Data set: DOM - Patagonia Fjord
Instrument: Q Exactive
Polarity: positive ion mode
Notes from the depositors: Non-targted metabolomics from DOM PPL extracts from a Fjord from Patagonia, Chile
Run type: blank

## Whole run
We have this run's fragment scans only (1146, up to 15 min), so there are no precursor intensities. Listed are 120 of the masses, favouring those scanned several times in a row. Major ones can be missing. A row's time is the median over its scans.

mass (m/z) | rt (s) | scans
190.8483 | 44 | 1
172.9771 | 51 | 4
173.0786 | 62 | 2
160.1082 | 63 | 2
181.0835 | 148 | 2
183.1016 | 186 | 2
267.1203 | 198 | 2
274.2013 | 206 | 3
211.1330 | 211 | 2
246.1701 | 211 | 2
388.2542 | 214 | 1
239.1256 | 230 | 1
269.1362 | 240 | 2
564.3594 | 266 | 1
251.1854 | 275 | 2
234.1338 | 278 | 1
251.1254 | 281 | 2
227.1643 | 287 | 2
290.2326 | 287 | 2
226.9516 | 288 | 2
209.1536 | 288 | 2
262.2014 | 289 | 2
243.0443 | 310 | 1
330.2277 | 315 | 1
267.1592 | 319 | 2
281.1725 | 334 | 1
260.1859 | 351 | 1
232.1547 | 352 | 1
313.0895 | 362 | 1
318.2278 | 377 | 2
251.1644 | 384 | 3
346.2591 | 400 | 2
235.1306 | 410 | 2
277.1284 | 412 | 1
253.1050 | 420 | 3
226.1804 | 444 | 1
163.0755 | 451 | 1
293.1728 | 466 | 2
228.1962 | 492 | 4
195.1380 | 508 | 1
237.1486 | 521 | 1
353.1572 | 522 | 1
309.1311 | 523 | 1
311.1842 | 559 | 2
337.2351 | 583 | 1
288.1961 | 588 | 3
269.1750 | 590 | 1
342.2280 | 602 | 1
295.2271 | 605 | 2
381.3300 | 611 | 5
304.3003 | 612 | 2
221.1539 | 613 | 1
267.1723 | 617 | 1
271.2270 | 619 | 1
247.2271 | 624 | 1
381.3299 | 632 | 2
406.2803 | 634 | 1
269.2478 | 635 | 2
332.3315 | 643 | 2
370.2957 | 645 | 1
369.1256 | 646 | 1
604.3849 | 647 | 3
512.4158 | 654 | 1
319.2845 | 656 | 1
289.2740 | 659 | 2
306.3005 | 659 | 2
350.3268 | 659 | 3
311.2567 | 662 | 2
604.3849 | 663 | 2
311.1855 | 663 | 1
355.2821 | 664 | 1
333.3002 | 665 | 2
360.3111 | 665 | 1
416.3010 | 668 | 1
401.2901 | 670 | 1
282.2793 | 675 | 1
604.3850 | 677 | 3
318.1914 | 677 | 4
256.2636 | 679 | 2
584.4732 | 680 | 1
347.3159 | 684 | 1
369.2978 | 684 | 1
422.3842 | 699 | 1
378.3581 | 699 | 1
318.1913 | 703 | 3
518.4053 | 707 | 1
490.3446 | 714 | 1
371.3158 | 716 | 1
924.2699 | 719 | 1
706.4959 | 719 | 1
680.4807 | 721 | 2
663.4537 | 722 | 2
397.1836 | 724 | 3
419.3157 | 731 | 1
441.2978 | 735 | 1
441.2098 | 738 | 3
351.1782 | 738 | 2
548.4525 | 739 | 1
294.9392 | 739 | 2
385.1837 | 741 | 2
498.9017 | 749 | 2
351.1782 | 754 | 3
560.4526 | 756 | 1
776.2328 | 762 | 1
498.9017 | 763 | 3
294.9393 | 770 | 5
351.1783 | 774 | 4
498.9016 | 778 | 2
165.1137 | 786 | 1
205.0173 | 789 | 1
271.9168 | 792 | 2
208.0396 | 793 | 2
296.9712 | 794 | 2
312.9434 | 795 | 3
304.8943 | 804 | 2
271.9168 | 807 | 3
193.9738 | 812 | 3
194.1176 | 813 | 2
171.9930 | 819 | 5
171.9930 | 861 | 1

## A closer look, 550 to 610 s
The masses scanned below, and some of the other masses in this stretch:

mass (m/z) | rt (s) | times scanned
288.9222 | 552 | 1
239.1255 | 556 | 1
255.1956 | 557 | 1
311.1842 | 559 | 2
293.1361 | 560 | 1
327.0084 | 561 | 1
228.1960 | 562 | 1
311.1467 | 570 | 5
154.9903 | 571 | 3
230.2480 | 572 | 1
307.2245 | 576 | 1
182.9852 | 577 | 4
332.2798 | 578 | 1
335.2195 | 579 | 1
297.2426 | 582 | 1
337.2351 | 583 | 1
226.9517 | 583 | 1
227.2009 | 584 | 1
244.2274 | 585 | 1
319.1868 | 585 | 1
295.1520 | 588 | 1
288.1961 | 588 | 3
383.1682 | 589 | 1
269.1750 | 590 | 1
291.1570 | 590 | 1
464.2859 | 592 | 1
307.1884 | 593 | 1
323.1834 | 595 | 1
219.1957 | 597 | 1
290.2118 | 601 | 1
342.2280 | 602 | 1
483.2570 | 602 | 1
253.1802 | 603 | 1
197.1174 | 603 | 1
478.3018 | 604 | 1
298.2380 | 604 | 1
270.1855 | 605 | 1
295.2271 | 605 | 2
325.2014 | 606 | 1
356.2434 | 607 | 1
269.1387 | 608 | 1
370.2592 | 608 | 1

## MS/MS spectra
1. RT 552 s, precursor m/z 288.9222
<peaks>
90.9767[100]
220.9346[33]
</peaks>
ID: Likely inorganic or metal-containing ion.

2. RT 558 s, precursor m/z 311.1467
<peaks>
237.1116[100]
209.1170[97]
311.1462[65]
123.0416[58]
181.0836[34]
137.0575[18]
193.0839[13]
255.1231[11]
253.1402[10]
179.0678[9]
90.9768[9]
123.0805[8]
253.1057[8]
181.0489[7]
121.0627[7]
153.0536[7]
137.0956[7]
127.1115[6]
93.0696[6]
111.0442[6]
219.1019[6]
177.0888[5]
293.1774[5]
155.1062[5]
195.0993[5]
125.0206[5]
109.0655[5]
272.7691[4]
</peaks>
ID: Ion formula probably C14H24NaO6+.
Peak assignments:
  93.0696: C7H9+
  109.0655: C7H9O+
  111.0442: C6H7O2+
  121.0627: C6H10NaO+
  123.0416: C5H8NaO2+
  123.0805: C8H11O+
  125.0206: C4H6NaO3+
  127.1115: C8H15O+
  137.0575: C6H10NaO2+
  137.0956: C9H13O+
  155.1062: C9H15O2+
  177.0888: C9H14NaO2+
  179.0678: C8H12NaO3+
  181.0836: C8H14NaO3+
  193.0839: C9H14NaO3+
  195.0993: C9H16NaO3+
  209.1170: C12H17O3+
  219.1019: C13H15O3+
  237.1116: C13H17O4+
  253.1057: C11H18NaO5+ (loss of C3H6O)
  253.1402: C12H22NaO4+ (loss of C2H2O2)
  255.1231: C13H19O5+
  311.1462: precursor

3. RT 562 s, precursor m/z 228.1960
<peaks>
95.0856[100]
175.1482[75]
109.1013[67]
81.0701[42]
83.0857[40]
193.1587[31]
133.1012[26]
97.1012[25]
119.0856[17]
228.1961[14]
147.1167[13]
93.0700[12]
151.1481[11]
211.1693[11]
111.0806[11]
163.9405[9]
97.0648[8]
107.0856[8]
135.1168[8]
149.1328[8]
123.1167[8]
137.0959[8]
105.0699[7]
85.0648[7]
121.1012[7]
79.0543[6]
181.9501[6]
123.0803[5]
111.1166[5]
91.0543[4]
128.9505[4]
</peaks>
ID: Composition C13H26NO2+; not identified further. Class: Fatty Acyls.
Peak assignments:
  79.0543: C6H7+
  81.0701: C6H9+
  83.0857: C6H11+
  85.0648: C5H9O+
  91.0543: C7H7+
  93.0700: C7H9+
  95.0856: C7H11+
  97.0648: C6H9O+
  97.1012: C7H13+
  105.0699: C8H9+
  107.0856: C8H11+
  109.1013: C8H13+
  111.0806: C7H11O+
  111.1166: C8H15+
  119.0856: C9H11+
  121.1012: C9H13+
  123.0803: C8H11O+
  123.1167: C9H15+
  133.1012: C10H13+
  135.1168: C10H15+
  147.1167: C11H15+
  149.1328: C11H17+
  151.1481: C11H19+ (loss of C2H7NO2)
  175.1482: C13H19+ (loss of 2 H2O + NH3)
  193.1587: C13H21O+ (loss of H2O + NH3)
  211.1693: C13H23O2+ (loss of NH3)
  228.1961: precursor

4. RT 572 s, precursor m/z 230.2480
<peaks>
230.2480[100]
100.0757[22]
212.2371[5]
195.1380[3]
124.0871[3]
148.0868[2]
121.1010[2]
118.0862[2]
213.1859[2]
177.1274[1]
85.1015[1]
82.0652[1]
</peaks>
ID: Ion C14H32NO+, likely [M+H]+ of C14H31NO; structure open.

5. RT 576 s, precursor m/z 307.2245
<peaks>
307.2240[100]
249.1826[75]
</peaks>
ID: Ion formula probably C17H32NaO3+.
Peak assignments:
  249.1826: C14H26NaO2+ (loss of C3H6O)
  307.2240: precursor

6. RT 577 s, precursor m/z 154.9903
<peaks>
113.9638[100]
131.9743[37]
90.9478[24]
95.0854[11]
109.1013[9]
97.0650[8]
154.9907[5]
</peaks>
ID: Reads as iron adduct ion (FeC4H7N2O+).

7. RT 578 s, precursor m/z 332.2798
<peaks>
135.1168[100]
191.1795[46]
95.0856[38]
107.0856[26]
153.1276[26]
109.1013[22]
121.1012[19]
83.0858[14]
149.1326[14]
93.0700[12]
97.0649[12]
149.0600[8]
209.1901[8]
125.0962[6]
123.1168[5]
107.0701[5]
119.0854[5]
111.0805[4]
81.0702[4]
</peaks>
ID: Ion C18H38NO4+, likely [M+NH4]+ of C18H34O4; structure open.
Peak assignments:
  81.0702: C6H9+
  83.0858: C6H11+
  93.0700: C7H9+
  95.0856: C7H11+
  97.0649: C6H9O+
  107.0701: C4H11O3+
  107.0856: C8H11+
  109.1013: C8H13+
  111.0805: C7H11O+
  119.0854: C9H11+
  121.1012: C9H13+
  123.1168: C9H15+
  125.0962: C8H13O+
  135.1168: C10H15+
  149.1326: C11H17+
  153.1276: C10H17O+
Candidates for C18H34O4 [M+NH4]+, with the chance of each:
  CC(C)CC(C)(C#CC(C)(CC(C)C)OCCO)OCCO: 0.29
  none of these: 0.71

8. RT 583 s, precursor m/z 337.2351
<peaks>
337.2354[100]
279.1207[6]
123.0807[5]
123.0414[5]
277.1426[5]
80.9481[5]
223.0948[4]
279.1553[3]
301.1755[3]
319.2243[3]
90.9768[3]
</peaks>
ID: Elutes with scan 7, and together they fit one molecule, C18H34O4, as [M+NH4]+ there and [M+Na]+ here. So this ion is probably C18H34NaO4+.

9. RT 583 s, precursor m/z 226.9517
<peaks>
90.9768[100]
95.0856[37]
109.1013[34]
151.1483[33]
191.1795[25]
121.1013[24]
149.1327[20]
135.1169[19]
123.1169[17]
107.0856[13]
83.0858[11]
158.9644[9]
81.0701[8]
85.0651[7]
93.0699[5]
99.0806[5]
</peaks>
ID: Likely salt cluster ion.

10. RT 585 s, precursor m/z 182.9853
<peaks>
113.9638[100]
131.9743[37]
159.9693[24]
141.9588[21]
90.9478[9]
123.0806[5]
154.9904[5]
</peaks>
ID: Likely inorganic or metal-containing ion.

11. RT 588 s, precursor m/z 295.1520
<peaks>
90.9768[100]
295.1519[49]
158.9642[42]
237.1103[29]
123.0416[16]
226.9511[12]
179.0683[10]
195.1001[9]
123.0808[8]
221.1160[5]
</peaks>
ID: Ion formula probably C14H24NaO5+. Some main peaks are unassigned, so the spectrum may be mixed.

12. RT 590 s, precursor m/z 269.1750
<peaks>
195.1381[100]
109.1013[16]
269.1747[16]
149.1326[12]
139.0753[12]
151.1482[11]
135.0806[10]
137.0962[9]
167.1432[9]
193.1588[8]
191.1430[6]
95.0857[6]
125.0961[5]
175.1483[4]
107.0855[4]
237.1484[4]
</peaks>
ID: Ion C15H25O4+, likely [M+H]+ of C15H24O4; structure open.
Peak assignments:
  95.0857: C7H11+
  107.0855: C8H11+
  109.1013: C8H13+
  125.0961: C8H13O+
  135.0806: C9H11O+
  137.0962: C9H13O+
  139.0753: C8H11O2+
  149.1326: C11H17+
  151.1482: C11H19+
  167.1432: C11H19O+
  175.1483: C13H19+ (loss of C2H6O4)
  191.1430: C13H19O+ (loss of C2H6O3)
  193.1588: C13H21O+ (loss of C2H4O3)
  195.1381: C12H19O2+ (loss of C3H6O2)
  237.1484: C14H21O3+ (loss of CH4O)
  269.1747: precursor

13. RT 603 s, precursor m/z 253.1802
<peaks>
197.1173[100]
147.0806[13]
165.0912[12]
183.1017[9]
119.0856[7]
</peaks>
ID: Ion C15H25O3+, likely [M+H]+ of C15H24O3; structure open.
Peak assignments:
  119.0856: C9H11+
  165.0912: C10H13O2+ (loss of C5H12O)
  183.1017: C10H15O3+ (loss of C5H10)
  197.1173: C11H17O3+ (loss of C4H8)

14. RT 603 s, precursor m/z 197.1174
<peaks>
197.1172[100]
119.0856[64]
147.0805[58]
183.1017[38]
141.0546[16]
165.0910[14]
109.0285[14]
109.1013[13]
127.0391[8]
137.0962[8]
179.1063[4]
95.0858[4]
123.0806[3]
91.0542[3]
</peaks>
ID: Composition C11H17O3+; not identified further.
Peak assignments:
  91.0542: C7H7+
  95.0858: C7H11+
  109.0285: C6H5O2+ (loss of C5H12O)
  109.1013: C8H13+ (loss of C3H4O3)
  119.0856: C9H11+ (loss of C2H6O3)
  123.0806: C8H11O+ (loss of C3H6O2)
  127.0391: C6H7O3+ (loss of C5H10)
  137.0962: C9H13O+ (loss of C2H4O2)
  141.0546: C7H9O3+ (loss of C4H8)
  147.0805: C10H11O+
  165.0910: C10H13O2+ (loss of CH4O)
  179.1063: C11H15O2+ (loss of H2O)
  183.1017: C10H15O3+ (loss of CH2)
  197.1172: precursor

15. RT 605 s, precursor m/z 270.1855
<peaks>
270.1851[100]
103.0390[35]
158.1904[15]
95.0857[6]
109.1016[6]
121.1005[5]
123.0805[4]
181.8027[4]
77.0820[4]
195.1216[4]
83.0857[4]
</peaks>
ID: Ion formula probably C18H24NO+. Another ion of the same compound would help confirm this.

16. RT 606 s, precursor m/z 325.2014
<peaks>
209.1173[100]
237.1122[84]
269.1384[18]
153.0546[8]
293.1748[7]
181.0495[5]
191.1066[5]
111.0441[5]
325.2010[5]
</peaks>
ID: Ion formula probably C18H29O5+.
Peak assignments:
  111.0441: C6H7O2+
  153.0546: C8H9O3+
  181.0495: C9H9O4+
  191.1066: C12H15O2+
  209.1173: C12H17O3+
  237.1122: C13H17O4+ (loss of C5H12O)
  269.1384: C14H21O5+ (loss of C4H8)
  293.1748: C17H25O4+ (loss of CH4O)
  325.2010: precursor

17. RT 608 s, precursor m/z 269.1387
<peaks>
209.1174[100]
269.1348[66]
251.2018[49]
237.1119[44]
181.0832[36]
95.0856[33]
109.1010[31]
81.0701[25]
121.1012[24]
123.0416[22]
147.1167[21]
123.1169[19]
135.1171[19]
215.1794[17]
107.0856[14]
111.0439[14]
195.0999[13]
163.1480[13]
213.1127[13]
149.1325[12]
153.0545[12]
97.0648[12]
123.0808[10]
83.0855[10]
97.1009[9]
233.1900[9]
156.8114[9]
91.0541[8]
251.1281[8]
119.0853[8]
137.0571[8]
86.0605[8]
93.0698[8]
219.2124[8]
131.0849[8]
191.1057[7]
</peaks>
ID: Ion C14H21O5+, likely [M+H]+ of C14H20O5; structure open.
Peak assignments:
  81.0701: C6H9+
  83.0855: C6H11+
  91.0541: C7H7+
  93.0698: C7H9+
  95.0856: C7H11+
  97.0648: C6H9O+
  97.1009: C7H13+
  107.0856: C8H11+
  109.1010: C8H13+
  111.0439: C6H7O2+
  119.0853: C9H11+
  121.1012: C9H13+
  123.0808: C8H11O+
  123.1169: C9H15+
  131.0849: C10H11+
  135.1171: C10H15+
  147.1167: C11H15+
  149.1325: C11H17+
  153.0545: C8H9O3+
  163.1480: C12H19+
  209.1174: C12H17O3+ (loss of C2H4O2)
  213.1127: C11H17O4+ (loss of C3H4O)
  237.1119: C13H17O4+ (loss of CH4O)
  251.1281: C14H19O4+ (loss of H2O)

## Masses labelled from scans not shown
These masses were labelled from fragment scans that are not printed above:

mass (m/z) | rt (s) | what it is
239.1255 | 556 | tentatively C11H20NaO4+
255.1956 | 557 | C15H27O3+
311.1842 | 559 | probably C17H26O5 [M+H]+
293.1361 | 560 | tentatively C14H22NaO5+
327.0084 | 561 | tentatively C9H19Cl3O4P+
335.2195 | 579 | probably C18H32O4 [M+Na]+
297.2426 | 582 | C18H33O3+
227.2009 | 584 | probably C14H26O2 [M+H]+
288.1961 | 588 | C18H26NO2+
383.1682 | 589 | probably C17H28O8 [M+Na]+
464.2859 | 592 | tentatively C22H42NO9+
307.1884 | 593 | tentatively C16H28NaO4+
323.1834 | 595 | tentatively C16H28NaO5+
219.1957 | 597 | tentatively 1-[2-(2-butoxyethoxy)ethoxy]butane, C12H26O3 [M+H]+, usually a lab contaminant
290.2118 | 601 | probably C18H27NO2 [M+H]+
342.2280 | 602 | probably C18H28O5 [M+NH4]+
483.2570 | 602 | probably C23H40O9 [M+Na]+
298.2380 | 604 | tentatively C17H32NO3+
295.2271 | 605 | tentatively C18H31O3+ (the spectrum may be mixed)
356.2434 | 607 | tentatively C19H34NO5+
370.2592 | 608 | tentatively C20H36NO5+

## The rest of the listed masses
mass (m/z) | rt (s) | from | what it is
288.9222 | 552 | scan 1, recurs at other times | probably an inorganic or metal-containing ion (perhaps background, or a peak's tail)
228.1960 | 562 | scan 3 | C13H26NO2+
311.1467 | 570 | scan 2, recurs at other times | tentatively C14H24NaO6+ (perhaps background, or a peak's tail)
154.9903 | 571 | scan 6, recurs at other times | probably an iron adduct ion (perhaps background, or a peak's tail)
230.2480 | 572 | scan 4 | probably C14H31NO [M+H]+
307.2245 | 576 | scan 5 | tentatively C17H32NaO3+
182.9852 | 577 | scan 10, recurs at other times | probably an inorganic or metal-containing ion (perhaps background, or a peak's tail)
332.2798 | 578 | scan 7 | probably C18H34O4 [M+NH4]+
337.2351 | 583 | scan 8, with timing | probably [M+Na]+ of the molecule that gives 332.2798 (C18H34O4)
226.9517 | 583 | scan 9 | probably a salt cluster ion
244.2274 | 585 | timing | probably [M+NH4]+ of the molecule that gives 227.2009 (C14H26O2)
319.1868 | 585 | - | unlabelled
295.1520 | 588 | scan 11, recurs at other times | tentatively C14H24NaO5+ (the spectrum may be mixed) (perhaps background, or a peak's tail)
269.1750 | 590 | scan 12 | probably C15H24O4 [M+H]+
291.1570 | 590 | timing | probably [M+Na]+ of the molecule that gives 269.1750 (C15H24O4)
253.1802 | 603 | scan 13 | probably C15H24O3 [M+H]+
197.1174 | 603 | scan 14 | C11H17O3+
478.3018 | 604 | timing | probably [M+NH4]+ of the molecule that gives 483.2570 (C23H40O9)
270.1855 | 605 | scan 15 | tentatively C18H24NO+
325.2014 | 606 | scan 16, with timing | probably [M+H]+ of the molecule that gives 342.2280 (C18H28O5)
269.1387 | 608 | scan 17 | probably C14H20O5 [M+H]+

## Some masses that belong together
- At 578 s, 2 masses probably come from one molecule, C18H34O4: 332.2798 [M+NH4]+ and 337.2351 [M+Na]+.
- At 584 s, 2 masses probably come from one molecule, C14H26O2: 227.2009 [M+H]+ and 244.2274 [M+NH4]+.
- At 590 s, 2 masses probably come from one molecule, C15H24O4: 269.1750 [M+H]+ and 291.1570 [M+Na]+.
- At 602 s, 2 masses probably come from one molecule, C18H28O5: 342.2280 [M+NH4]+ and 325.2014 [M+H]+.
- At 602 s, 2 masses probably come from one molecule, C23H40O9: 483.2570 [M+Na]+ and 478.3018 [M+NH4]+.